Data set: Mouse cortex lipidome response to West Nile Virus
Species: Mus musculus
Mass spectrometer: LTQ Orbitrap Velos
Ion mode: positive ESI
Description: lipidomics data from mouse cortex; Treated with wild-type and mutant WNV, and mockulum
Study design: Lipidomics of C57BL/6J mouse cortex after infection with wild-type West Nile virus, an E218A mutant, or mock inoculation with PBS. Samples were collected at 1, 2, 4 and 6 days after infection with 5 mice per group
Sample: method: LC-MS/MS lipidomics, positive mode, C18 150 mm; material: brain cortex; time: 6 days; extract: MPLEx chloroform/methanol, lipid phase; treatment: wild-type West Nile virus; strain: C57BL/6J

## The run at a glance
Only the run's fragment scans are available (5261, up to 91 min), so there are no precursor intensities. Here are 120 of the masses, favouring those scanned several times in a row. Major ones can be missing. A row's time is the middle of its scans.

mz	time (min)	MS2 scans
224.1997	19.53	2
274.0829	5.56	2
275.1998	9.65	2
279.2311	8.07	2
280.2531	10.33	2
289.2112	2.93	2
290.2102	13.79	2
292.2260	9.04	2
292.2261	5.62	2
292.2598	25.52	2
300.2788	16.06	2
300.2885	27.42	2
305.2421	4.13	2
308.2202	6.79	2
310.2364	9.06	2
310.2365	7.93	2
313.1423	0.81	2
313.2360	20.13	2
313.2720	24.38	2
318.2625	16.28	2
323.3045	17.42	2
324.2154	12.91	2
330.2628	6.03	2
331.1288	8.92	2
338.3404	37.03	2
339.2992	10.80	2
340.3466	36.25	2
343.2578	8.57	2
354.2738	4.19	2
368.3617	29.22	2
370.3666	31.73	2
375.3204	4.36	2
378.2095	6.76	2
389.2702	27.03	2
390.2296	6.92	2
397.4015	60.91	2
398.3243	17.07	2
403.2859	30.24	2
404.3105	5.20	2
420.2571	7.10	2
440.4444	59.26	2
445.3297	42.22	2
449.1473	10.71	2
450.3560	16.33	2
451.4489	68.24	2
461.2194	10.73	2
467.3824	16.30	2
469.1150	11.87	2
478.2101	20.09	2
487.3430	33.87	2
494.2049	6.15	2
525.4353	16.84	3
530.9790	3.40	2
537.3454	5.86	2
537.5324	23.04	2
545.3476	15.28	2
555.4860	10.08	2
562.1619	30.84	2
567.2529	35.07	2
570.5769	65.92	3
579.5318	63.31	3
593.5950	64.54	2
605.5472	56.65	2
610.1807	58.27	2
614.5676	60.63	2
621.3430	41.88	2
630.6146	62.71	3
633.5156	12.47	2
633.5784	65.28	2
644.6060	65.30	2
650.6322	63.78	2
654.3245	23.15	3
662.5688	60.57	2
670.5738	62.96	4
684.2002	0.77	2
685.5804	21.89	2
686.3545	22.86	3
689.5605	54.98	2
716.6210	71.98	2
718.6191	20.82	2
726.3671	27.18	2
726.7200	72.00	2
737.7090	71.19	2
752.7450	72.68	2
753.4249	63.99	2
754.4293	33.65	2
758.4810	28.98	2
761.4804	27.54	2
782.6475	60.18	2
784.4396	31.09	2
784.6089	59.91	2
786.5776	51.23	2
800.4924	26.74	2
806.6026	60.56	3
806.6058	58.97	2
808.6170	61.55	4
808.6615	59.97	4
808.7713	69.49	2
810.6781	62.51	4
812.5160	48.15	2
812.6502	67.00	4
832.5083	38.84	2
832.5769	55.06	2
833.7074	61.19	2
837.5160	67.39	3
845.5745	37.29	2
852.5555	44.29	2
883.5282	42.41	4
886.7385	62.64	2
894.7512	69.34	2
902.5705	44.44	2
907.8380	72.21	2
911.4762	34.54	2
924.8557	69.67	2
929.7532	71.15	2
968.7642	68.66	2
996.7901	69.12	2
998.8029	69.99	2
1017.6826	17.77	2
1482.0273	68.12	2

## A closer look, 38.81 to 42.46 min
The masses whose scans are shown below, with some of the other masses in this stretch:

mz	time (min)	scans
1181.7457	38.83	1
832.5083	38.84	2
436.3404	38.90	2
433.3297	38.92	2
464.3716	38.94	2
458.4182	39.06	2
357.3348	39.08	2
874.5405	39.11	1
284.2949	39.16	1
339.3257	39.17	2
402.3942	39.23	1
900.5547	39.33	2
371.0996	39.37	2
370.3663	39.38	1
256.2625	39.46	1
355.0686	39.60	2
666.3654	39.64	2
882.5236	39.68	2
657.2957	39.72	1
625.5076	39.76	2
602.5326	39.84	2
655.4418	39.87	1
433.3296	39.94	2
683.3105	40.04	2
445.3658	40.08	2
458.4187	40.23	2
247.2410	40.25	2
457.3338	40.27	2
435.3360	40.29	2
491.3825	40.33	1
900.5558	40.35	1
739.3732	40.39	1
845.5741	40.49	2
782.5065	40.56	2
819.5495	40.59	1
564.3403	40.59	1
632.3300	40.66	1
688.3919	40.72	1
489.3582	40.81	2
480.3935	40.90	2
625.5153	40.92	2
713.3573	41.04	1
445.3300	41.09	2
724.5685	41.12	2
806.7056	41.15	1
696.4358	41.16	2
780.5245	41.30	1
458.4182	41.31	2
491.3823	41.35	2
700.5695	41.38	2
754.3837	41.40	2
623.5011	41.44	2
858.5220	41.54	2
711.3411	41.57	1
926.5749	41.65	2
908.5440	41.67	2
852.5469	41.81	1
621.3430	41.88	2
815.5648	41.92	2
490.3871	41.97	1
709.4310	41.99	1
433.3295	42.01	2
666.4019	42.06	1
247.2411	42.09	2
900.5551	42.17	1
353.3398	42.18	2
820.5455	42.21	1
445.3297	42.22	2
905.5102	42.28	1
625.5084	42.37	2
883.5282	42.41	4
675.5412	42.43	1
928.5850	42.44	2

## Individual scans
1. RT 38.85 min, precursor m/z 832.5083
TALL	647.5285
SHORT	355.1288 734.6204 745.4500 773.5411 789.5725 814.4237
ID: Ion formula C46H75NO10P+; adduct and structure open. A better scan would help confirm this.

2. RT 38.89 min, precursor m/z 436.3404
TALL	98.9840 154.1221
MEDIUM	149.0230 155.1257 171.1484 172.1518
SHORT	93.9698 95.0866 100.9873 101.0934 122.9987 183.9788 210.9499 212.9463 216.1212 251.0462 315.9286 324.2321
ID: Tentative composition C26H46NO4+. A better scan would help confirm this. Some main peaks are unassigned, so the spectrum may be mixed.

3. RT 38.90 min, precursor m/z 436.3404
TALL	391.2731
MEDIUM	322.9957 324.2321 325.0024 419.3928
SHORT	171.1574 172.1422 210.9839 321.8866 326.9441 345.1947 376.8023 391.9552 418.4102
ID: Tentative composition C26H46NO4+. A better scan would help confirm this.

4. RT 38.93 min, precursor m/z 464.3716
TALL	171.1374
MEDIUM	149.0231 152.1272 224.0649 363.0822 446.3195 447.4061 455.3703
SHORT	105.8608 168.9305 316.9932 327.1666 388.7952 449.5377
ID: Ion formula C28H50NO4+; adduct and structure open.

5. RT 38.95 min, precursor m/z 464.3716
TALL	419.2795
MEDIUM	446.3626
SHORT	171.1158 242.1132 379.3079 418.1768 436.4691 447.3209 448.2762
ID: Ion formula C28H50NO4+; adduct and structure open. A better scan would help confirm this. Some main peaks are unassigned, so the spectrum may be mixed.

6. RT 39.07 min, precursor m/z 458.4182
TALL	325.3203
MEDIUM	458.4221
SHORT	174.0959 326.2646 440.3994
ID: Ion formula C27H56NO4+; adduct and structure open. A better scan would help confirm this.

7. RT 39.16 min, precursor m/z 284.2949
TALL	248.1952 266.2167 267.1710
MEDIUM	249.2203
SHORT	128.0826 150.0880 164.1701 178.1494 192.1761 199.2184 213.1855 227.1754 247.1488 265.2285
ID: Tentative composition C18H38NO+. A better scan would help confirm this. Some main peaks are unassigned, so the spectrum may be mixed.

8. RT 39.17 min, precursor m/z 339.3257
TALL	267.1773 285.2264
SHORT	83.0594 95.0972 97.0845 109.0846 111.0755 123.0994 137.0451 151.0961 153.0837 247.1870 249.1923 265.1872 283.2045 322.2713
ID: Ion formula C22H43O2+; adduct and structure open. A better scan would help confirm this. Some main peaks are unassigned, so the spectrum may be mixed.

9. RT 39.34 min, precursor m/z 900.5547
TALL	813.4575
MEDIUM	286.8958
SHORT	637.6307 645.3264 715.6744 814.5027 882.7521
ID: A weak lead: PI 38:6, C47H79O13P, [M+NH4]+. This ion alone may not settle the call.
Peak formulas, by exact mass:
813.4575 C42H70O13P+ (loss of C5H13N)
814.5027 C46H73NO9P+

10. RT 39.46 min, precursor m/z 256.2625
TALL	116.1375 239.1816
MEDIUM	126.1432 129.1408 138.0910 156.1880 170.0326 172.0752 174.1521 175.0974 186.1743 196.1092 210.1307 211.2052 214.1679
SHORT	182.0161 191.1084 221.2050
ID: Tentative composition C16H34NO+.

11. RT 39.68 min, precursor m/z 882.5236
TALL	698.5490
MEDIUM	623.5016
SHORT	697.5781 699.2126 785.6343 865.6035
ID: Tentative composition C50H77NO10P+. This ion alone may not settle the call.
Peak formulas, by exact mass:
698.5490 C47H72NO3+ (loss of C3H5O7P)

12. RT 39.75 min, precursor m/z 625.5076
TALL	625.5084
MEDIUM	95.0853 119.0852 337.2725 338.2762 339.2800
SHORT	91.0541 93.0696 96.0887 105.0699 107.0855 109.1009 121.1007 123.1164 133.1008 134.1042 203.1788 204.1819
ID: Small ions: 133.1008 C10H13+, 123.1164 C9H15+, 121.1007 C9H13+, 119.0852 C9H11+, 109.1009 C8H13+, 107.0855 C8H11+, 105.0699 C8H9+, 95.0853 C7H11+, 93.0696 C7H9+, 91.0541 C7H7+. Possible markers: 91.0541 (benzyl or tropylium).

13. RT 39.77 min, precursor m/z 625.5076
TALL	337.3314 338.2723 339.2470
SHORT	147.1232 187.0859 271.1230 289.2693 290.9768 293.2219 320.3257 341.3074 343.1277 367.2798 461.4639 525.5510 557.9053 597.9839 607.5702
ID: Tentative composition C41H67O4+. What was isolated is the M+2 isotope of that ion.

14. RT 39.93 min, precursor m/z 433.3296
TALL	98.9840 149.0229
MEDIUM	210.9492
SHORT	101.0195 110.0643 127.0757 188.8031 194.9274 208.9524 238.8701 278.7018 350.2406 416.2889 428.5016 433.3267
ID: Tentative composition C27H45O4+. Some main peaks are unassigned, so the spectrum may be mixed.

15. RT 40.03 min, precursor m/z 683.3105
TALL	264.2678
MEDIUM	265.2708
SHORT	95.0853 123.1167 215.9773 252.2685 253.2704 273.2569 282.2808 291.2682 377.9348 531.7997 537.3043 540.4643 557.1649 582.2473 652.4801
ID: Small ions: 123.1167 C9H15+, 95.0853 C7H11+.

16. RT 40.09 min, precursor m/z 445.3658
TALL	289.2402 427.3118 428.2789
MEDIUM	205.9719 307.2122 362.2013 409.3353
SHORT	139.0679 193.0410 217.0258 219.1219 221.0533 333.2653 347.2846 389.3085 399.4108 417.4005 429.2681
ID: Tentative composition C29H49O3+. A better scan would help confirm this. Some main peaks are unassigned, so the spectrum may be mixed.

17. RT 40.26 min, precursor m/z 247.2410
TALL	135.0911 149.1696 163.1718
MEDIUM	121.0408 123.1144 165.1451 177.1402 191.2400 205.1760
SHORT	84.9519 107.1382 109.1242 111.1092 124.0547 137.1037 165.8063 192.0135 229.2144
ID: Ion formula C18H31+; adduct and structure open. A better scan would help confirm this. Some main peaks are unassigned, so the spectrum may be mixed.

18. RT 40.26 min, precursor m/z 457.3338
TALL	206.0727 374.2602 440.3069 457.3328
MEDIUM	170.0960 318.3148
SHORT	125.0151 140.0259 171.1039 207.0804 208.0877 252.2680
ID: Losses from the precursor: NH3 to 440.3069. Small ions: 170.0960 C12H12N+.

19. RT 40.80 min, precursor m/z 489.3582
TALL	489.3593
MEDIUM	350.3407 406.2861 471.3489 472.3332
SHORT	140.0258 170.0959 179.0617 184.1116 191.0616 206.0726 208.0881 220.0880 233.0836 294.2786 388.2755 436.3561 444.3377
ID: Losses from the precursor: NH3 to 472.3332, H2O to 471.3489. Tentative formulas, best first: C30H50ClN2O+, score 0.13.

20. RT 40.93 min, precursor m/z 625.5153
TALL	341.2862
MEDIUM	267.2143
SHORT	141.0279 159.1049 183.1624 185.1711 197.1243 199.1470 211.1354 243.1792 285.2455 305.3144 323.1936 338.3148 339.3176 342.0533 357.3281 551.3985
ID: Ion formula C41H69O4+; adduct and structure open. A better scan would help confirm this.

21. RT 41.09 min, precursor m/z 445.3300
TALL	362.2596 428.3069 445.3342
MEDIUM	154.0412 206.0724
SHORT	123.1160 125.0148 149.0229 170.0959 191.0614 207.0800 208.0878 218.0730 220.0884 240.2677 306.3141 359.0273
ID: Small ions: 170.0959 C12H12N+. Tentative formulas, best first: C28H46ClN2+, score 0.21.

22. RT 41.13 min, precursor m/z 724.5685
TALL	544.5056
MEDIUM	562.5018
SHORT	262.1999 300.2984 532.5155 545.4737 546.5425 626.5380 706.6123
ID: A weak lead: HexCer 36:3;O2, C42H77NO8, [M+H]+. A better scan would help confirm this.
Peak formulas, by exact mass:
262.1999 C13H28NO4+
562.5018 C32H68NO6+ (loss of C10H10O2)

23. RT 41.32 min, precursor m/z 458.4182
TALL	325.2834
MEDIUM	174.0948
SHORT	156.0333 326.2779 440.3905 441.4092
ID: Ion formula C27H56NO4+; adduct and structure open. A better scan would help confirm this. Some main peaks are unassigned, so the spectrum may be mixed.

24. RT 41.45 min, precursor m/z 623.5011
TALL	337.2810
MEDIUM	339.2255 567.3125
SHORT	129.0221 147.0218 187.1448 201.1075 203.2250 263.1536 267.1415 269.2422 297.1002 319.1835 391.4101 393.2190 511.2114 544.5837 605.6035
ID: Ion formula C41H67O4+; adduct and structure open. A better scan would help confirm this. Some main peaks are unassigned, so the spectrum may be mixed.

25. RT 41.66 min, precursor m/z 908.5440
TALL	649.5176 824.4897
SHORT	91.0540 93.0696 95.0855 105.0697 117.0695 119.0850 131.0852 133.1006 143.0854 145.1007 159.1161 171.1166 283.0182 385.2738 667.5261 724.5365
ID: Small ions: 171.1166 C13H15+, 159.1161 C12H15+, 145.1007 C11H13+, 143.0854 C11H11+, 133.1006 C10H13+, 131.0852 C10H11+, 119.0850 C9H11+, 117.0695 C9H9+, 105.0697 C8H9+, 95.0855 C7H11+, 93.0696 C7H9+, 91.0540 C7H7+.

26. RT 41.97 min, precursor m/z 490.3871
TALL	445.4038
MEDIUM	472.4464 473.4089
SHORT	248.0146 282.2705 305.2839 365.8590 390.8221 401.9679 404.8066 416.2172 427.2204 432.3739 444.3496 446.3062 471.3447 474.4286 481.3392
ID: Tentative composition C30H52NO4+. Some main peaks are unassigned, so the spectrum may be mixed.

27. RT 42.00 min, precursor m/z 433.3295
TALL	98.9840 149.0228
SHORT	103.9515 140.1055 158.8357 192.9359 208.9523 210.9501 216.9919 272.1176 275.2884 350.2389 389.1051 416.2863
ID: Tentative composition C27H45O4+.
Possible structures for C27H44O4 [M+H]+ (probability):
2-O-decyl 1-O-nonyl benzene-1,2-dicarboxylate, CCCCCCCCCCOC(=O)c1ccccc1C(=O)OCCCCCCCCC (16%)
not listed (84%)
Peak formulas, by exact mass:
149.0228 C8H5O3+

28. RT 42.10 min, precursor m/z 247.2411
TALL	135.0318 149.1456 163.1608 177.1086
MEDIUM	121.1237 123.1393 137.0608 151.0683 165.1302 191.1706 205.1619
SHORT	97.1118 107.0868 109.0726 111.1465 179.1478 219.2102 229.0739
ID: Ion formula C18H31+; adduct and structure open. A better scan would help confirm this. Some main peaks are unassigned, so the spectrum may be mixed.

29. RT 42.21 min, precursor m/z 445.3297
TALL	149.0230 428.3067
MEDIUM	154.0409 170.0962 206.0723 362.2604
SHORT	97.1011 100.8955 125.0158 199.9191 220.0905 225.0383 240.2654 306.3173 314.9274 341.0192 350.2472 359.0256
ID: Reads as siloxane background ion. A better scan would help confirm this.

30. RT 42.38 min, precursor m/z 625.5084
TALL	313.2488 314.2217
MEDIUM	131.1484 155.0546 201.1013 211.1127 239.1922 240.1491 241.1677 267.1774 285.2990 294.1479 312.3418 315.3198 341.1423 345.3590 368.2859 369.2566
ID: Tentative composition C41H67O4+. What was isolated is the M+2 isotope of that ion.

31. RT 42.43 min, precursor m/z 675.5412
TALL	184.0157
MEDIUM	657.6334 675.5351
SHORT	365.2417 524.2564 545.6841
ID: Probably SM 32:1;O2, C37H76N2O6P, as [M]+.
Peak formulas, by exact mass:
184.0157 C7H7NO3P+
675.5351 C37H76N2O6P+ precursor

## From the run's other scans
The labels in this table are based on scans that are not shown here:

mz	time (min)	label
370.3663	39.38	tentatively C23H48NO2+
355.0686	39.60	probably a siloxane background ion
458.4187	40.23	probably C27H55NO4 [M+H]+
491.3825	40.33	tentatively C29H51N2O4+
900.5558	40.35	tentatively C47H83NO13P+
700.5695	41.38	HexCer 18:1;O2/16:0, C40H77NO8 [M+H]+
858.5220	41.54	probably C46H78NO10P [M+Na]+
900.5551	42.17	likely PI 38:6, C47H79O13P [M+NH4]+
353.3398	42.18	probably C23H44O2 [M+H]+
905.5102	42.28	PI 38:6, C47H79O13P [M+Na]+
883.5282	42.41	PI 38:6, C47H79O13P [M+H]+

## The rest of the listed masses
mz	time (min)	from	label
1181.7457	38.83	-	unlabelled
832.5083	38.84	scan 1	probably C46H75NO10P+
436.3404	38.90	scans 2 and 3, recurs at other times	tentatively C26H46NO4+ (the spectrum may be mixed) (perhaps background, or a peak's tail)
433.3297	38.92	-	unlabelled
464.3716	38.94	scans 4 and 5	probably C28H50NO4+
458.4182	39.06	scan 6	probably C27H56NO4+
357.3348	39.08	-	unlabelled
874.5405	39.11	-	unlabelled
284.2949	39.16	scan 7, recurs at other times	tentatively C18H38NO+ (the spectrum may be mixed) (perhaps background, or a peak's tail)
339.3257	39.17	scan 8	probably C22H43O2+ (the spectrum may be mixed)
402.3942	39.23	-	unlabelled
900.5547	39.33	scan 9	tentatively PI 38:6, C47H79O13P [M+NH4]+
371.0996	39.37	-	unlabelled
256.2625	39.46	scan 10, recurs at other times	tentatively C16H34NO+ (perhaps background, or a peak's tail)
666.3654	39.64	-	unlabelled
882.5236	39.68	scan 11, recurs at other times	tentatively C50H77NO10P+ (perhaps background, or a peak's tail)
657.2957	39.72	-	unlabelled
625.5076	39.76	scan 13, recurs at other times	perhaps an isotope peak of C41H67O4+ (perhaps background, or a peak's tail)
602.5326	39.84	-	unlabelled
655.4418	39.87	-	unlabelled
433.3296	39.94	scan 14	tentatively C27H45O4+ (the spectrum may be mixed)
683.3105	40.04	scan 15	unlabelled
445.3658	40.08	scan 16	tentatively C29H49O3+ (the spectrum may be mixed)
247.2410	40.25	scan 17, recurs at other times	probably C18H31+ (the spectrum may be mixed) (perhaps background, or a peak's tail)
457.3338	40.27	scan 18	unlabelled
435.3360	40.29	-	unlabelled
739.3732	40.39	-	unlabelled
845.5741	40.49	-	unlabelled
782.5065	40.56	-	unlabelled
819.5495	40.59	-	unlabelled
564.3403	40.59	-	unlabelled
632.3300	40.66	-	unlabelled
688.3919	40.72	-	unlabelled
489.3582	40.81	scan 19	unlabelled
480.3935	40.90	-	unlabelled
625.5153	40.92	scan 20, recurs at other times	probably C41H69O4+ (perhaps background, or a peak's tail)
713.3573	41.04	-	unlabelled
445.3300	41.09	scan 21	unlabelled
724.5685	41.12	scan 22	tentatively HexCer 36:3;O2, C42H77NO8 [M+H]+
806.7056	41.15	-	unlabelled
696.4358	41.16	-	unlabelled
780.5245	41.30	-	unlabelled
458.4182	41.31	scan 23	probably C27H56NO4+ (the spectrum may be mixed)
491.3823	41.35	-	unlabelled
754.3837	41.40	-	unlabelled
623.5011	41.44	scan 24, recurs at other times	probably C41H67O4+ (the spectrum may be mixed) (perhaps background, or a peak's tail)
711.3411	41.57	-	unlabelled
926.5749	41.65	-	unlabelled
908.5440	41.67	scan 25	unlabelled
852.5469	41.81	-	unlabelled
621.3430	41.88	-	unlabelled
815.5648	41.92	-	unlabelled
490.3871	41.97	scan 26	tentatively C30H52NO4+ (the spectrum may be mixed)
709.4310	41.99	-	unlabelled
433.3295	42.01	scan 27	tentatively C27H45O4+
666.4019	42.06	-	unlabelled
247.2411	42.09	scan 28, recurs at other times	probably C18H31+ (the spectrum may be mixed) (perhaps background, or a peak's tail)
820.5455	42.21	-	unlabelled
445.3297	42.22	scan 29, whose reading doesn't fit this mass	unlabelled
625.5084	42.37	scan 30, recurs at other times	perhaps an isotope peak of C41H67O4+ (perhaps background, or a peak's tail)
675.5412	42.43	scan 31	likely SM 32:1;O2, C37H76N2O6P [M]+
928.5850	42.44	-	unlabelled